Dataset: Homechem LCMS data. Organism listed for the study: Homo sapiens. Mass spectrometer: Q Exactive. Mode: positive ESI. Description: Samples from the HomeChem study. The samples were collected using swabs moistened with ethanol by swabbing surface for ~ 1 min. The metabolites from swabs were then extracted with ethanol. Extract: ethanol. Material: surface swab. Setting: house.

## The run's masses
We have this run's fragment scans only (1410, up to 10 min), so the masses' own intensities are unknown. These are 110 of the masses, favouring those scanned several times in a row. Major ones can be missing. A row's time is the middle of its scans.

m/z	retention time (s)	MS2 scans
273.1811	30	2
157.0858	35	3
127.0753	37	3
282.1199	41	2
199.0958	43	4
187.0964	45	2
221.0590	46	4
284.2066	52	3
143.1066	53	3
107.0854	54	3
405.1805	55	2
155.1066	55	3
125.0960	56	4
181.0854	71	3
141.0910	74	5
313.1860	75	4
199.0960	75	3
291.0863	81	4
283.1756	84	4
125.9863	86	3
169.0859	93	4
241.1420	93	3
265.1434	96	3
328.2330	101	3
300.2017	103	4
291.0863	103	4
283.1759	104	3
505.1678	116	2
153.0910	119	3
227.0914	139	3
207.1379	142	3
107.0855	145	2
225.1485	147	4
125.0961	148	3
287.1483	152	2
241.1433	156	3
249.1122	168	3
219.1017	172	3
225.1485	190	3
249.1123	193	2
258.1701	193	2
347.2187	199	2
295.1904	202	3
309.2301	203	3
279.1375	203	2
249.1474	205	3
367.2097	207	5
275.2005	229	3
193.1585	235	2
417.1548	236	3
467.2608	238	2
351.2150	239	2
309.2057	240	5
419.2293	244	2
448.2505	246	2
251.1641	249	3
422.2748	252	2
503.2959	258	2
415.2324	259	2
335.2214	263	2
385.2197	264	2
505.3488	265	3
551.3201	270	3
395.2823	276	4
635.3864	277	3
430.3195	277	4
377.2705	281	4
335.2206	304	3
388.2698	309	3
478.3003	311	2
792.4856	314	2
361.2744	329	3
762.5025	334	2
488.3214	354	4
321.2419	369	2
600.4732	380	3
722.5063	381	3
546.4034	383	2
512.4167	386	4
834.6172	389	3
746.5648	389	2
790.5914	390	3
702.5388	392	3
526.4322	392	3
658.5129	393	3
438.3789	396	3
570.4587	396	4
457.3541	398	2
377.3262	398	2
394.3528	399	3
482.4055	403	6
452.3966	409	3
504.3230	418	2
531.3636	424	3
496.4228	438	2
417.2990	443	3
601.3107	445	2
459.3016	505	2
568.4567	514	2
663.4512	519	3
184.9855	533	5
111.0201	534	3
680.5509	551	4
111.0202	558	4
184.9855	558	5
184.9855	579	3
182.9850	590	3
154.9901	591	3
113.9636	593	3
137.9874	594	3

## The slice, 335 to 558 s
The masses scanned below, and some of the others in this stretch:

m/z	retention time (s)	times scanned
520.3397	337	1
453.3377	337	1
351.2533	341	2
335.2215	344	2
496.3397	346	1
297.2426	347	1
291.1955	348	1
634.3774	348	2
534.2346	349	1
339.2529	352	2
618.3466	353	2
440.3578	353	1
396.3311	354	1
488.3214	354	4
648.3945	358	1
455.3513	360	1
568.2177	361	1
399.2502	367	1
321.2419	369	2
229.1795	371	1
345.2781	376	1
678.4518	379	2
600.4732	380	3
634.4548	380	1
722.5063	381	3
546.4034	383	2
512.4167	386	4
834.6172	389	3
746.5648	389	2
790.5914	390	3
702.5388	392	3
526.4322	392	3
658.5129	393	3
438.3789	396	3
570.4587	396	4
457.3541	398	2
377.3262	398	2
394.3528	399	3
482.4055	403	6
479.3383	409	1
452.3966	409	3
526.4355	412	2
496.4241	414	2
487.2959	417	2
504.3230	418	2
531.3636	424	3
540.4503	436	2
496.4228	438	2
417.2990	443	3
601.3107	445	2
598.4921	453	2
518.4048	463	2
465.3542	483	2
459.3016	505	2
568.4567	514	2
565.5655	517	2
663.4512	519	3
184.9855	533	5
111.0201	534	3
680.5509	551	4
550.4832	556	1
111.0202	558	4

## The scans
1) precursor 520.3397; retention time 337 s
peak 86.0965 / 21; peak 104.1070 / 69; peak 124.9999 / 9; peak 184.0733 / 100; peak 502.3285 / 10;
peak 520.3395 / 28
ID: Fragments are those of a lysophosphatidylcholine. Mass fits LPC 18:2, C26H50NO7P, as [M+H]+. The chain is known only by its carbons and double bonds.
Peak assignments:
- m/z 86.0965 C5H12N+
- m/z 104.1070 C5H14NO+
- m/z 124.9999 C2H6O4P+
- m/z 184.0733 C5H15NO4P+
- m/z 502.3285 C26H49NO6P+ (loss of H2O)
- m/z 520.3395 C26H51NO7P+ (precursor)

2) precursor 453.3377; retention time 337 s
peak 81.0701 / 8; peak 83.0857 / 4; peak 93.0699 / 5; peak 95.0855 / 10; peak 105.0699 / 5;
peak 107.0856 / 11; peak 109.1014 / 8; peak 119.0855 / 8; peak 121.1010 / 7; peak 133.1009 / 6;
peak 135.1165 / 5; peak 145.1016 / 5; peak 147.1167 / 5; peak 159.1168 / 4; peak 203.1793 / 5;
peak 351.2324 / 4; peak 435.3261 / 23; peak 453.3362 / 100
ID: Composition C30H45O3+; not identified further. Estimated probability 1.00.
Peak assignments:
- m/z 81.0701 C6H9+
- m/z 83.0857 C6H11+
- m/z 93.0699 C7H9+
- m/z 95.0855 C7H11+
- m/z 105.0699 C8H9+
- m/z 107.0856 C8H11+
- m/z 109.1014 C8H13+
- m/z 119.0855 C9H11+
- m/z 121.1010 C9H13+
- m/z 133.1009 C10H13+
- m/z 135.1165 C10H15+
- m/z 145.1016 C11H13+
- m/z 147.1167 C11H15+
- m/z 159.1168 C12H15+
- m/z 203.1793 C15H23+
- m/z 351.2324 C24H31O2+ (loss of C6H14O)
- m/z 435.3261 C30H43O2+ (loss of H2O)
- m/z 453.3362 C30H45O3+ (precursor)

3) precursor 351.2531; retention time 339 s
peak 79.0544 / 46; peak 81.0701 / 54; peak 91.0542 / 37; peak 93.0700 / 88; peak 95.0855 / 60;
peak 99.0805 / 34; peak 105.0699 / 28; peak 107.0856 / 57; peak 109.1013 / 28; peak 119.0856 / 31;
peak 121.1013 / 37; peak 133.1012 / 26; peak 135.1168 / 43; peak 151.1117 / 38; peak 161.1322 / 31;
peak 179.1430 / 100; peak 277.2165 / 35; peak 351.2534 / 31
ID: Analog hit: FA 18:3;O | [M+H]+ | delta +56.0262 | +C3H4O. That gives C21H34O4 ([M+H]+). The link is tentative.
Peak assignments:
- m/z 79.0544 C6H7+
- m/z 81.0701 C6H9+
- m/z 91.0542 C7H7+
- m/z 93.0700 C7H9+
- m/z 95.0855 C7H11+
- m/z 99.0805 C6H11O+
- m/z 105.0699 C8H9+
- m/z 107.0856 C8H11+
- m/z 109.1013 C8H13+
- m/z 119.0856 C9H11+
- m/z 121.1013 C9H13+
- m/z 133.1012 C10H13+
- m/z 135.1168 C10H15+
- m/z 151.1117 C10H15O+
- m/z 161.1322 C12H17+ (loss of C9H18O4)
- m/z 179.1430 C12H19O+ (loss of C9H16O3)
- m/z 277.2165 C18H29O2+ (loss of C3H6O2)
- m/z 351.2534 C21H35O4+ (precursor)

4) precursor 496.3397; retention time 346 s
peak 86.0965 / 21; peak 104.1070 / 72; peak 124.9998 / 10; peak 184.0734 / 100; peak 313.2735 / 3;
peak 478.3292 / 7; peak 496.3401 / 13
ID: Fragments are those of a lysophosphatidylcholine. Mass fits LPC 16:0, C24H50NO7P, as [M+H]+.
Peak assignments:
- m/z 86.0965 C5H12N+
- m/z 104.1070 C5H14NO+
- m/z 124.9998 C2H6O4P+
- m/z 184.0734 C5H15NO4P+
- m/z 478.3292 C24H49NO6P+ (loss of H2O)
- m/z 496.3401 C24H51NO7P+ (precursor)

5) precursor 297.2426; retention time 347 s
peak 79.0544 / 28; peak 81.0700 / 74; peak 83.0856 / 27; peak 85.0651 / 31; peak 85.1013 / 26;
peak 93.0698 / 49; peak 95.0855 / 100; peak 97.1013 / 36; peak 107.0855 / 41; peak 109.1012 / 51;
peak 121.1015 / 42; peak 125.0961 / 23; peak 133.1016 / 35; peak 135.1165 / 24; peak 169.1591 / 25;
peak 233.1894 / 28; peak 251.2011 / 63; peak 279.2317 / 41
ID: Composition C18H33O3+; not identified further. Estimated probability 1.00.
Peak assignments:
- m/z 79.0544 C6H7+
- m/z 81.0700 C6H9+
- m/z 83.0856 C6H11+
- m/z 85.0651 C5H9O+
- m/z 85.1013 C6H13+
- m/z 93.0698 C7H9+
- m/z 95.0855 C7H11+
- m/z 97.1013 C7H13+
- m/z 107.0855 C8H11+ (loss of C10H22O3)
- m/z 109.1012 C8H13+ (loss of C10H20O3)
- m/z 121.1015 C9H13+ (loss of C9H20O3)
- m/z 125.0961 C8H13O+ (loss of C10H20O2)
- m/z 133.1016 C10H13+
- m/z 135.1165 C10H15+ (loss of C8H18O3)
- m/z 169.1591 C11H21O+ (loss of C7H12O2)
- m/z 233.1894 C16H25O+
- m/z 251.2011 C16H27O2+ (loss of C2H6O)
- m/z 279.2317 C18H31O2+ (loss of H2O)

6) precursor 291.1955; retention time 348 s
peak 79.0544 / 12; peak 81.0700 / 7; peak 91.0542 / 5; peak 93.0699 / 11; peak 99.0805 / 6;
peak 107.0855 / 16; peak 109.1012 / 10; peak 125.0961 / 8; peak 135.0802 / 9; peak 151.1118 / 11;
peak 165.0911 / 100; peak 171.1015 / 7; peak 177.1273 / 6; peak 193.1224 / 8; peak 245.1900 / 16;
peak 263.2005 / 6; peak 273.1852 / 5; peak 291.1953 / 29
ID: Composition C18H27O3+; not identified further. Estimated probability 1.00.
Peak assignments:
- m/z 79.0544 C6H7+
- m/z 81.0700 C6H9+
- m/z 91.0542 C7H7+
- m/z 93.0699 C7H9+ (loss of C11H18O3)
- m/z 99.0805 C6H11O+ (loss of C12H16O2)
- m/z 107.0855 C8H11+ (loss of C10H16O3)
- m/z 109.1012 C8H13+ (loss of C10H14O3)
- m/z 125.0961 C8H13O+ (loss of C10H14O2)
- m/z 135.0802 C9H11O+ (loss of C9H16O2)
- m/z 151.1118 C10H15O+ (loss of C8H12O2)
- m/z 165.0911 C10H13O2+ (loss of C8H14O)
- m/z 171.1015 C9H15O3+ (loss of C9H12)
- m/z 177.1273 C12H17O+ (loss of C6H10O2)
- m/z 193.1224 C12H17O2+ (loss of C6H10O)
- m/z 245.1900 C17H25O+ (loss of CH2O2)
- m/z 263.2005 C17H27O2+ (loss of CO)
- m/z 273.1852 C18H25O2+ (loss of H2O)
- m/z 291.1953 C18H27O3+ (precursor)

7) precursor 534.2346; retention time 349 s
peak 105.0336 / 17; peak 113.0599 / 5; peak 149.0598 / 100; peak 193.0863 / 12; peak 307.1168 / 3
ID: Ion C27H36NO10+, likely [M+NH4]+ of C27H32O10; structure open. Estimated probability 0.94. Likely class: Benzene and substituted derivatives.
Peak assignments:
- m/z 105.0336 C7H5O+
- m/z 113.0599 C6H9O2+
- m/z 149.0598 C9H9O2+
- m/z 193.0863 C11H13O3+
Ranked candidates for C27H32O10 [M+NH4]+:
- O=C(CCCC(=O)OCCOCCOC(=O)c1ccccc1)OCCOCCOC(=O)c1ccccc1 (in silico) 0.17
- CC(CC(=O)OCCOCCOC(=O)c1ccccc1)C(=O)OCCOCCOC(=O)c1ccccc1 (in silico) 0.03
- something else 0.80

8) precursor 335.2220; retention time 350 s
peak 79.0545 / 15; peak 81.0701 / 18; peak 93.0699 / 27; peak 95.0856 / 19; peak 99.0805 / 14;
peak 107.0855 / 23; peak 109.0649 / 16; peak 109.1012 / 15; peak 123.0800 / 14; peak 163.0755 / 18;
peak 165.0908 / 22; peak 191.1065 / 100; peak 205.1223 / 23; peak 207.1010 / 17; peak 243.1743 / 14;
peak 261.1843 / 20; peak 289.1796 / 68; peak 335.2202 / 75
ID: Composition C20H31O4+; not identified further. Estimated probability 0.99.
Peak assignments:
- m/z 79.0545 C6H7+
- m/z 81.0701 C6H9+
- m/z 93.0699 C7H9+
- m/z 95.0856 C7H11+
- m/z 99.0805 C6H11O+
- m/z 107.0855 C8H11+
- m/z 109.0649 C7H9O+
- m/z 109.1012 C8H13+
- m/z 123.0800 C8H11O+
- m/z 163.0755 C10H11O2+ (loss of C10H20O2)
- m/z 165.0908 C10H13O2+ (loss of C10H18O2)
- m/z 191.1065 C12H15O2+ (loss of C8H16O2)
- m/z 205.1223 C13H17O2+ (loss of C7H14O2)
- m/z 207.1010 C12H15O3+ (loss of C8H16O)
- m/z 243.1743 C17H23O+ (loss of C3H8O3)
- m/z 261.1843 C17H25O2+ (loss of C3H6O2)
- m/z 289.1796 C18H25O3+ (loss of C2H6O)
- m/z 335.2202 C20H31O4+ (precursor)

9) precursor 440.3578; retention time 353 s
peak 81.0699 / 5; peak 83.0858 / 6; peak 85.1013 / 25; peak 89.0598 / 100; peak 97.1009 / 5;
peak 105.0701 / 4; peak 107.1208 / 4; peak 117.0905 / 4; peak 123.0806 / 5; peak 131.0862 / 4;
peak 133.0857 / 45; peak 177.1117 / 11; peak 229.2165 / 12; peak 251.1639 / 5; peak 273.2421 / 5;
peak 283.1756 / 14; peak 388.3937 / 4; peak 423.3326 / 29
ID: Ion C22H50NO7+, likely [M+NH4]+ of C22H46O7; structure open. Estimated probability 0.97.
Peak assignments:
- m/z 81.0699 C6H9+
- m/z 83.0858 C6H11+
- m/z 85.1013 C6H13+
- m/z 89.0598 C4H9O2+
- m/z 97.1009 C7H13+
- m/z 123.0806 C8H11O+
- m/z 131.0862 C10H11+
- m/z 133.0857 C6H13O3+
- m/z 177.1117 C8H17O4+
- m/z 229.2165 C14H29O2+
- m/z 283.1756 C12H27O7+ (loss of C10H23N)
- m/z 423.3326 C22H47O7+ (loss of NH3)
Ranked candidates for C22H46O7 [M+NH4]+:
- CCCCCCCCCCOCCOCCOCCOCCOCCOCCO 0.45
- CC(C)CCCCCCCOCCOCCOCCOCCOCCOCCO 0.06
- something else 0.49

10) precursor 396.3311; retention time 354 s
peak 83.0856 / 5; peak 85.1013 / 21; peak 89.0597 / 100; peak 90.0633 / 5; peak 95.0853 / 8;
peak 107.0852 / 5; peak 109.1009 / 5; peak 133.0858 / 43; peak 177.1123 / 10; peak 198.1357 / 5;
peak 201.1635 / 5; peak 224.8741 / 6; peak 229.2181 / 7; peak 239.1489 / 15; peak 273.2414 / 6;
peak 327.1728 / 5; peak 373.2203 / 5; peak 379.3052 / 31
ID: Ion C20H46NO6+, likely [M+NH4]+ of C20H42O6; structure open. Estimated probability 0.94.
Peak assignments:
- m/z 83.0856 C6H11+
- m/z 85.1013 C6H13+
- m/z 89.0597 C4H9O2+
- m/z 95.0853 C7H11+
- m/z 107.0852 C8H11+
- m/z 109.1009 C8H13+
- m/z 133.0858 C6H13O3+
- m/z 177.1123 C8H17O4+
- m/z 201.1635 C15H21+
- m/z 239.1489 C10H23O6+ (loss of C10H23N)
- m/z 379.3052 C20H43O6+ (loss of NH3)
Ranked candidates for C20H42O6 [M+NH4]+:
- 2-[2-[2-[2-(2-decoxyethoxy)ethoxy]ethoxy]ethoxy]ethanol, CCCCCCCCCCOCCOCCOCCOCCOCCO 0.52
- CCCCC(C)CCCCOCCOCCOCCOCCOCCO 0.06
- CCCCCCC(C)CCOCCOCCOCCOCCOCCO 0.05
- CC(C)CCCCCCCOCCOCCOCCOCCOCCO 0.04
- CCCCCC(C)CCCOCCOCCOCCOCCOCCO 0.04
- something else 0.29

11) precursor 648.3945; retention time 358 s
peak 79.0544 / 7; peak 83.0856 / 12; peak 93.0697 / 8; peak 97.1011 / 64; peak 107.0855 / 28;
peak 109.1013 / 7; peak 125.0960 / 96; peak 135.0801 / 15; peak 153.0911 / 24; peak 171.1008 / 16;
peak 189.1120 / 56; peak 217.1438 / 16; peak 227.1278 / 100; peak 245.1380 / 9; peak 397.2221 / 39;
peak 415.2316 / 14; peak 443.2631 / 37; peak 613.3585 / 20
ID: Ion C32H58NO12+, likely [M+NH4]+ of C32H54O12; structure open. Estimated probability 0.92.
Peak assignments:
- m/z 79.0544 C6H7+
- m/z 83.0856 C6H11+
- m/z 93.0697 C7H9+
- m/z 97.1011 C7H13+
- m/z 107.0855 C8H11+
- m/z 109.1013 C8H13+
- m/z 125.0960 C8H13O+
- m/z 135.0801 C9H11O+
- m/z 153.0911 C9H13O2+
- m/z 171.1008 C9H15O3+
- m/z 189.1120 C9H17O4+
- m/z 217.1438 C11H21O4+
- m/z 227.1278 C12H19O4+
- m/z 245.1380 C12H21O5+
- m/z 397.2221 C21H33O7+
- m/z 415.2316 C21H35O8+
- m/z 443.2631 C23H39O8+
- m/z 613.3585 C32H53O11+ (loss of H2O + NH3)

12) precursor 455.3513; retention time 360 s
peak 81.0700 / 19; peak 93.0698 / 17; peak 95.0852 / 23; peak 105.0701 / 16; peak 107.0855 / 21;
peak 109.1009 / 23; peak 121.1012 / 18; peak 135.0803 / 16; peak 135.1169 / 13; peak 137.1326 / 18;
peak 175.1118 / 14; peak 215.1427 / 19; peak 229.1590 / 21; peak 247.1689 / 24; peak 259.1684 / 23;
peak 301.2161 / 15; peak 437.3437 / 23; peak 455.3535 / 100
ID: Composition C30H47O3+; not identified further. Estimated probability 0.99.
Peak assignments:
- m/z 81.0700 C6H9+
- m/z 93.0698 C7H9+
- m/z 95.0852 C7H11+
- m/z 105.0701 C8H9+
- m/z 107.0855 C8H11+
- m/z 109.1009 C8H13+
- m/z 121.1012 C9H13+
- m/z 135.0803 C9H11O+
- m/z 135.1169 C10H15+
- m/z 137.1326 C10H17+
- m/z 175.1118 C12H15O+
- m/z 215.1427 C15H19O+
- m/z 229.1590 C16H21O+
- m/z 247.1689 C16H23O2+
- m/z 259.1684 C17H23O2+ (loss of C13H24O)
- m/z 301.2161 C20H29O2+ (loss of C10H18O)
- m/z 455.3535 C30H47O3+ (precursor)

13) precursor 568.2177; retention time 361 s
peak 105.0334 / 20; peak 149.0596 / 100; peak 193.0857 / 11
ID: Ion C30H34NO10+, likely [M+NH4]+ of C30H30O10; structure open. Estimated probability 0.99.
Peak assignments:
- m/z 105.0334 C7H5O+
- m/z 149.0596 C9H9O2+
- m/z 193.0857 C11H13O3+
Ranked candidates for C30H30O10 [M+NH4]+:
- O=C(OCCOCCOC(=O)c1ccccc1C(=O)OCCOCCOC(=O)c1ccccc1)c1ccccc1 (in silico) 0.19
- something else 0.81

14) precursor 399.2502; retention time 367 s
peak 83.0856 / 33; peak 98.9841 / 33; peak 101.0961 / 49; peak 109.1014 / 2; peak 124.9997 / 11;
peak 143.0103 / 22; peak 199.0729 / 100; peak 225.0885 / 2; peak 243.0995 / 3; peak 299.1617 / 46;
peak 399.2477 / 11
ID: Level 3: C18H39O7P | [M+H]+ | Tri(butoxyethyl)phosphate or isomer | CCCCOCCOP(=O)(OCCOCCCC)OCCOCCCC.
Peak assignments:
- m/z 83.0856 C6H11+
- m/z 98.9841 H4O4P+
- m/z 101.0961 C6H13O+
- m/z 124.9997 C2H6O4P+
- m/z 143.0103 C2H8O5P+
- m/z 199.0729 C6H16O5P+
- m/z 225.0885 C8H18O5P+ (loss of C10H22O2)
- m/z 243.0995 C8H20O6P+ (loss of C10H20O)
- m/z 299.1617 C12H28O6P+ (loss of C6H12O)
- m/z 399.2477 C18H40O7P+ (precursor)

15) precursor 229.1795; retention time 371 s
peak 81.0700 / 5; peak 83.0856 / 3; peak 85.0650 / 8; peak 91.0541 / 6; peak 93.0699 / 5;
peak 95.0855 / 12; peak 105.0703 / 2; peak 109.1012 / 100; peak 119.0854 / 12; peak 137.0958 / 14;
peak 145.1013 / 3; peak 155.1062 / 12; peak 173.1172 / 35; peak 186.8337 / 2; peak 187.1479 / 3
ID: Composition C13H25O3+; not identified further. Estimated probability 1.00.
Peak assignments:
- m/z 81.0700 C6H9+ (loss of C7H16O3)
- m/z 85.0650 C5H9O+ (loss of C8H16O2)
- m/z 91.0541 C7H7+
- m/z 93.0699 C7H9+
- m/z 95.0855 C7H11+ (loss of C6H14O3)
- m/z 109.1012 C8H13+ (loss of C5H12O3)
- m/z 119.0854 C9H11+
- m/z 155.1062 C9H15O2+ (loss of C4H10O)
- m/z 173.1172 C9H17O3+ (loss of C4H8)

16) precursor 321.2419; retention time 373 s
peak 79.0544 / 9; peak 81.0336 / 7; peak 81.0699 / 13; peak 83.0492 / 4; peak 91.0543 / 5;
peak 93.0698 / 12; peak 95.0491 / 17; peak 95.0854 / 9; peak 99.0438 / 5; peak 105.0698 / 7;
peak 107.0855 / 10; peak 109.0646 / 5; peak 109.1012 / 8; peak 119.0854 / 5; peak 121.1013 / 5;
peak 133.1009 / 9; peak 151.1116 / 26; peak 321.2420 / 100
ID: Composition C20H33O3+; not identified further. Estimated probability 1.00.
Peak assignments:
- m/z 79.0544 C6H7+
- m/z 81.0336 C5H5O+
- m/z 81.0699 C6H9+
- m/z 83.0492 C5H7O+
- m/z 91.0543 C7H7+
- m/z 93.0698 C7H9+
- m/z 95.0491 C6H7O+
- m/z 95.0854 C7H11+
- m/z 99.0438 C5H7O2+
- m/z 105.0698 C8H9+
- m/z 107.0855 C8H11+
- m/z 109.0646 C7H9O+
- m/z 109.1012 C8H13+
- m/z 119.0854 C9H11+
- m/z 121.1013 C9H13+
- m/z 133.1009 C10H13+ (loss of C10H20O3)
- m/z 151.1116 C10H15O+ (loss of C10H18O2)
- m/z 321.2420 C20H33O3+ (precursor)

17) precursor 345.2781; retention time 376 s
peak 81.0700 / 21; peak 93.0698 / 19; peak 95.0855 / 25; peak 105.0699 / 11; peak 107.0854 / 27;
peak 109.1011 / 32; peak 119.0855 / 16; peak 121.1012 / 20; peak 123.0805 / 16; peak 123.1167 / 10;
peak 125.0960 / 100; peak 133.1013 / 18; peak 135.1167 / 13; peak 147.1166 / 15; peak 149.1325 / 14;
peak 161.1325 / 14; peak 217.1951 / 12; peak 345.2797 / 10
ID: Composition C23H37O2+; not identified further. Estimated probability 0.99.
Peak assignments:
- m/z 81.0700 C6H9+
- m/z 93.0698 C7H9+
- m/z 95.0855 C7H11+
- m/z 105.0699 C8H9+
- m/z 107.0854 C8H11+
- m/z 109.1011 C8H13+
- m/z 119.0855 C9H11+
- m/z 121.1012 C9H13+
- m/z 123.0805 C8H11O+
- m/z 123.1167 C9H15+
- m/z 125.0960 C8H13O+
- m/z 133.1013 C10H13+
- m/z 135.1167 C10H15+
- m/z 147.1166 C11H15+ (loss of C12H22O2)
- m/z 149.1325 C11H17+ (loss of C12H20O2)
- m/z 161.1325 C12H17+ (loss of C11H20O2)
- m/z 217.1951 C16H25+ (loss of C7H12O2)
- m/z 345.2797 C23H37O2+ (precursor)
Ranked candidates for C23H36O2 [M+H]+:
- 2,6,10,14-tetramethyl-18-oxononadeca-2,6,10,14-tetraenal, CC(=O)CCC=C(C)CCC=C(C)CCC=C(C)CCC=C(C)C=O 0.13
- something else 0.87

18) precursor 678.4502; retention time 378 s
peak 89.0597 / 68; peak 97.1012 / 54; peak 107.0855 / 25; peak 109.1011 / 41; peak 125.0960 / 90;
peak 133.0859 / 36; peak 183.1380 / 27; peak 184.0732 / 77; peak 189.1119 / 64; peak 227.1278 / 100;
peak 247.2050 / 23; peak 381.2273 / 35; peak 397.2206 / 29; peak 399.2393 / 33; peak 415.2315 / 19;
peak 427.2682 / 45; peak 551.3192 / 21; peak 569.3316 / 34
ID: ether phosphatidylcholine; PC O-30:7; C38H64NO7P; [M+H]+.
Peak assignments:
- m/z 97.1012 C7H13+
- m/z 107.0855 C8H11+
- m/z 109.1011 C8H13+
- m/z 125.0960 C8H13O+
- m/z 183.1380 C11H19O2+
- m/z 184.0732 C5H15NO4P+
- m/z 189.1119 C9H17O4+
- m/z 227.1278 C12H19O4+
- m/z 247.2050 C17H27O+

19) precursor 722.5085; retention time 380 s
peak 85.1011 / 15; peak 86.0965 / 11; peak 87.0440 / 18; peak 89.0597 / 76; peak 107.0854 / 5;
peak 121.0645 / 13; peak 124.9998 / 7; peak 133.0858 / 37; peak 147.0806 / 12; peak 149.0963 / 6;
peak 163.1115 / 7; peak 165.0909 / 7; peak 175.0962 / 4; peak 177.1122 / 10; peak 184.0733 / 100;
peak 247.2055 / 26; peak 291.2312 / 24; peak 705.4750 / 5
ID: Formula only (level 4): ion C41H73NO7P+; adduct uncertain.
Peak assignments:
- m/z 85.1011 C6H13+
- m/z 86.0965 C5H12N+
- m/z 87.0440 C4H7O2+
- m/z 107.0854 C8H11+
- m/z 121.0645 C8H9O+
- m/z 124.9998 C2H6O4P+
- m/z 147.0806 C10H11O+
- m/z 149.0963 C10H13O+
- m/z 163.1115 C11H15O+
- m/z 165.0909 C10H13O2+
- m/z 184.0733 C5H15NO4P+
- m/z 247.2055 C17H27O+
- m/z 291.2312 C19H31O2+

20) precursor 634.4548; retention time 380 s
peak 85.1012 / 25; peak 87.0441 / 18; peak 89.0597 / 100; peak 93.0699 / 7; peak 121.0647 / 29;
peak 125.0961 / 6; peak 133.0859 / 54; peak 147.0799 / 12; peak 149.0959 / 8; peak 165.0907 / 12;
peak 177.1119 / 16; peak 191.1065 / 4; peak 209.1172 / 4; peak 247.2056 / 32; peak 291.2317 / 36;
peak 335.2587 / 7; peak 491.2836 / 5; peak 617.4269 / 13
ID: Level 3: C33H60O10 | [M+NH4]+ | Nonoxynol-9 or isomer | C(COCCOCCOCCOCCOCCOCCOc1ccc(CCCCCCCCC)cc1)OCCOCCO.
Peak assignments:
- m/z 85.1012 C6H13+
- m/z 87.0441 C4H7O2+
- m/z 89.0597 C4H9O2+
- m/z 93.0699 C7H9+
- m/z 121.0647 C8H9O+
- m/z 133.0859 C6H13O3+
- m/z 147.0799 C10H11O+
- m/z 149.0959 C10H13O+
- m/z 165.0907 C10H13O2+
- m/z 177.1119 C8H17O4+
- m/z 191.1065 C12H15O2+
- m/z 209.1172 C12H17O3+
- m/z 247.2056 C17H27O+
- m/z 291.2317 C19H31O2+
- m/z 335.2587 C21H35O3+
- m/z 491.2836 C24H43O10+ (loss of C9H21N)
- m/z 617.4269 C33H61O10+ (loss of NH3)

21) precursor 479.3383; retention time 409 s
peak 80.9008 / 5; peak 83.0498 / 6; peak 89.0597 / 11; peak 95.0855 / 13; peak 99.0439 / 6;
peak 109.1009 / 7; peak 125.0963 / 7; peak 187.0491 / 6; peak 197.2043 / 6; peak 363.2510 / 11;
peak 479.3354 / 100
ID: Tentative composition C28H47O6+. A better scan would help confirm this. Estimated probability 0.52.
Peak assignments:
- m/z 83.0498 C5H7O+
- m/z 95.0855 C7H11+
- m/z 99.0439 C5H7O2+
- m/z 109.1009 C8H13+
- m/z 125.0963 C8H13O+
- m/z 479.3354 C28H47O6+ (precursor)

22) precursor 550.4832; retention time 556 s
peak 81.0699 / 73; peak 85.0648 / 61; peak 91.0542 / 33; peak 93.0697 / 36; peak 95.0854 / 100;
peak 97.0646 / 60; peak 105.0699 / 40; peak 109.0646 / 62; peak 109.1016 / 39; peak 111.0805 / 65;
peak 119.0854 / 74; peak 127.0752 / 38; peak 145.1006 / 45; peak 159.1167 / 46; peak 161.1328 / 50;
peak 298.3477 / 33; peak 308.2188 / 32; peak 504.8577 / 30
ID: Candidate ion formulas, none certain: C34H64NO4+, score 0.87. Assuming C34H64NO4+: fragments: 298.3477 C20H44N+, 161.1328 C12H17+, 159.1167 C12H15+, 145.1006 C11H13+, 127.0752 C7H11O2+, 119.0854 C9H11+, 111.0805 C7H11O+, 109.1016 C8H13+, 109.0646 C7H9O+, 105.0699 C8H9+, 97.0646 C6H9O+, 95.0854 C7H11+, 93.0697 C7H9+, 91.0542 C7H7+, 85.0648 C5H9O+, 81.0699 C6H9+. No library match.

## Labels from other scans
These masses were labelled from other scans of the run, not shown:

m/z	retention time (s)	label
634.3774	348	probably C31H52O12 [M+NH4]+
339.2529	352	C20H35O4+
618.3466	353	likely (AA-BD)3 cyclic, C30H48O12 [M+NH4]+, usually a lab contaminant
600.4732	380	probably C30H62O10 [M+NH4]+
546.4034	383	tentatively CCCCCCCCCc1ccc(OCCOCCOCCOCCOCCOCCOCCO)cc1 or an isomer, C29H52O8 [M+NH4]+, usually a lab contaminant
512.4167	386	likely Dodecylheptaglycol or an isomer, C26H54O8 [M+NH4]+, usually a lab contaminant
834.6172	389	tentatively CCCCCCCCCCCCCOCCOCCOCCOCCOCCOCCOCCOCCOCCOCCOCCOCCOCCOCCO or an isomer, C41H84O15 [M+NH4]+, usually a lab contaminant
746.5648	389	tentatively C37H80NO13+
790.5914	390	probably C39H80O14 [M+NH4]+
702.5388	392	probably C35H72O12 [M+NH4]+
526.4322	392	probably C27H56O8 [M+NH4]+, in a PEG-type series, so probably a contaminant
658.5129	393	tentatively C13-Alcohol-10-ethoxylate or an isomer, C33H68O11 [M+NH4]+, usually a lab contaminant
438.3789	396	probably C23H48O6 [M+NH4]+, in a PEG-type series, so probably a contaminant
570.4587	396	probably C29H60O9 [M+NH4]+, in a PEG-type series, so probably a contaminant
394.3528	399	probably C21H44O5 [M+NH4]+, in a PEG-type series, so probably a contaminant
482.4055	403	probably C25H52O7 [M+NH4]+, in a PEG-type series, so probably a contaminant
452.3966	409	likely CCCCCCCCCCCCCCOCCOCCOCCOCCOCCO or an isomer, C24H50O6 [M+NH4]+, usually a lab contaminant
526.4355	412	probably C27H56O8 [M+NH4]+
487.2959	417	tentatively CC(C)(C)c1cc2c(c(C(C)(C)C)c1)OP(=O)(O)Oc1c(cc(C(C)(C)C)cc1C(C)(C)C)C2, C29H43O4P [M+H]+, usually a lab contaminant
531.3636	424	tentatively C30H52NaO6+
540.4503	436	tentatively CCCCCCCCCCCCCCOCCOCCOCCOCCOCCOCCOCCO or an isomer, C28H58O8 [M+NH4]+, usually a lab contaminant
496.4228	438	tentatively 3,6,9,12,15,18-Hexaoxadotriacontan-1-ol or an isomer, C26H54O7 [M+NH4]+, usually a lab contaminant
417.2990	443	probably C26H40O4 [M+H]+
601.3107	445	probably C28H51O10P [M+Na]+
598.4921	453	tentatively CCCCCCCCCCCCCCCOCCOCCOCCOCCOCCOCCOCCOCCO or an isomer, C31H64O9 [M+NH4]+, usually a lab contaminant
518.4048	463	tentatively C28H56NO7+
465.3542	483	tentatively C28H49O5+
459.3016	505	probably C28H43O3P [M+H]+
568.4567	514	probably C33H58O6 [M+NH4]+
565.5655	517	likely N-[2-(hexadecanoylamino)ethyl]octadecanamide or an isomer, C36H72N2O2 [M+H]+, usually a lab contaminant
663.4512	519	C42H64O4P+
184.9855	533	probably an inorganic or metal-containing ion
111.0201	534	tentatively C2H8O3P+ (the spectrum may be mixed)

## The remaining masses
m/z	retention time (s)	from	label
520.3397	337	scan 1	LPC 18:2, C26H50NO7P [M+H]+
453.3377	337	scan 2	C30H45O3+
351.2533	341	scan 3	probably C21H34O4 [M+H]+
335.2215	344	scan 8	C20H31O4+
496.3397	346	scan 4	LPC 16:0, C24H50NO7P [M+H]+
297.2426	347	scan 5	C18H33O3+
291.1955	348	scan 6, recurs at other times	C18H27O3+ (perhaps background, or a peak's tail)
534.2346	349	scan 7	probably C27H32O10 [M+NH4]+
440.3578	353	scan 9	probably C22H46O7 [M+NH4]+
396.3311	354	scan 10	probably C20H42O6 [M+NH4]+
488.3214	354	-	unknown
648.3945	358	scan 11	probably C32H54O12 [M+NH4]+
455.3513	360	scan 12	C30H47O3+
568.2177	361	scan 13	probably C30H30O10 [M+NH4]+
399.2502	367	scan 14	tentatively Tri(butoxyethyl)phosphate or an isomer, C18H39O7P [M+H]+, usually a lab contaminant
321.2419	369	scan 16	C20H33O3+
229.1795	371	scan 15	C13H25O3+
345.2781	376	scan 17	C23H37O2+
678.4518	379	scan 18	PC O-30:7, C38H64NO7P [M+H]+
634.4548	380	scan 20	tentatively Nonoxynol-9 or an isomer, C33H60O10 [M+NH4]+, usually a lab contaminant
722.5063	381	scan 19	C41H73NO7P+
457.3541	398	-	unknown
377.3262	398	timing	probably [M+H]+ of the molecule that gives 394.3528 (C21H44O5), in a PEG-type series, so probably a contaminant
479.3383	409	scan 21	tentatively C28H47O6+
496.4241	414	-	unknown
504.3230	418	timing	probably [M+NH4]+ of the molecule that gives 487.2959 (C29H43O4P), usually a lab contaminant
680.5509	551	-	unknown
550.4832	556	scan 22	unknown
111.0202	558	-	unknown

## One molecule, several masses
- At 399 s, 2 masses probably come from one molecule, C21H44O5, in a PEG-type series, so probably a contaminant: 394.3528 [M+NH4]+ and 377.3262 [M+H]+.
- At 417 s, 2 masses probably come from one molecule, tentatively CC(C)(C)c1cc2c(c(C(C)(C)C)c1)OP(=O)(O)Oc1c(cc(C(C)(C)C)cc1C(C)(C)C)C2 (C29H43O4P), usually a lab contaminant: 487.2959 [M+H]+ and 504.3230 [M+NH4]+.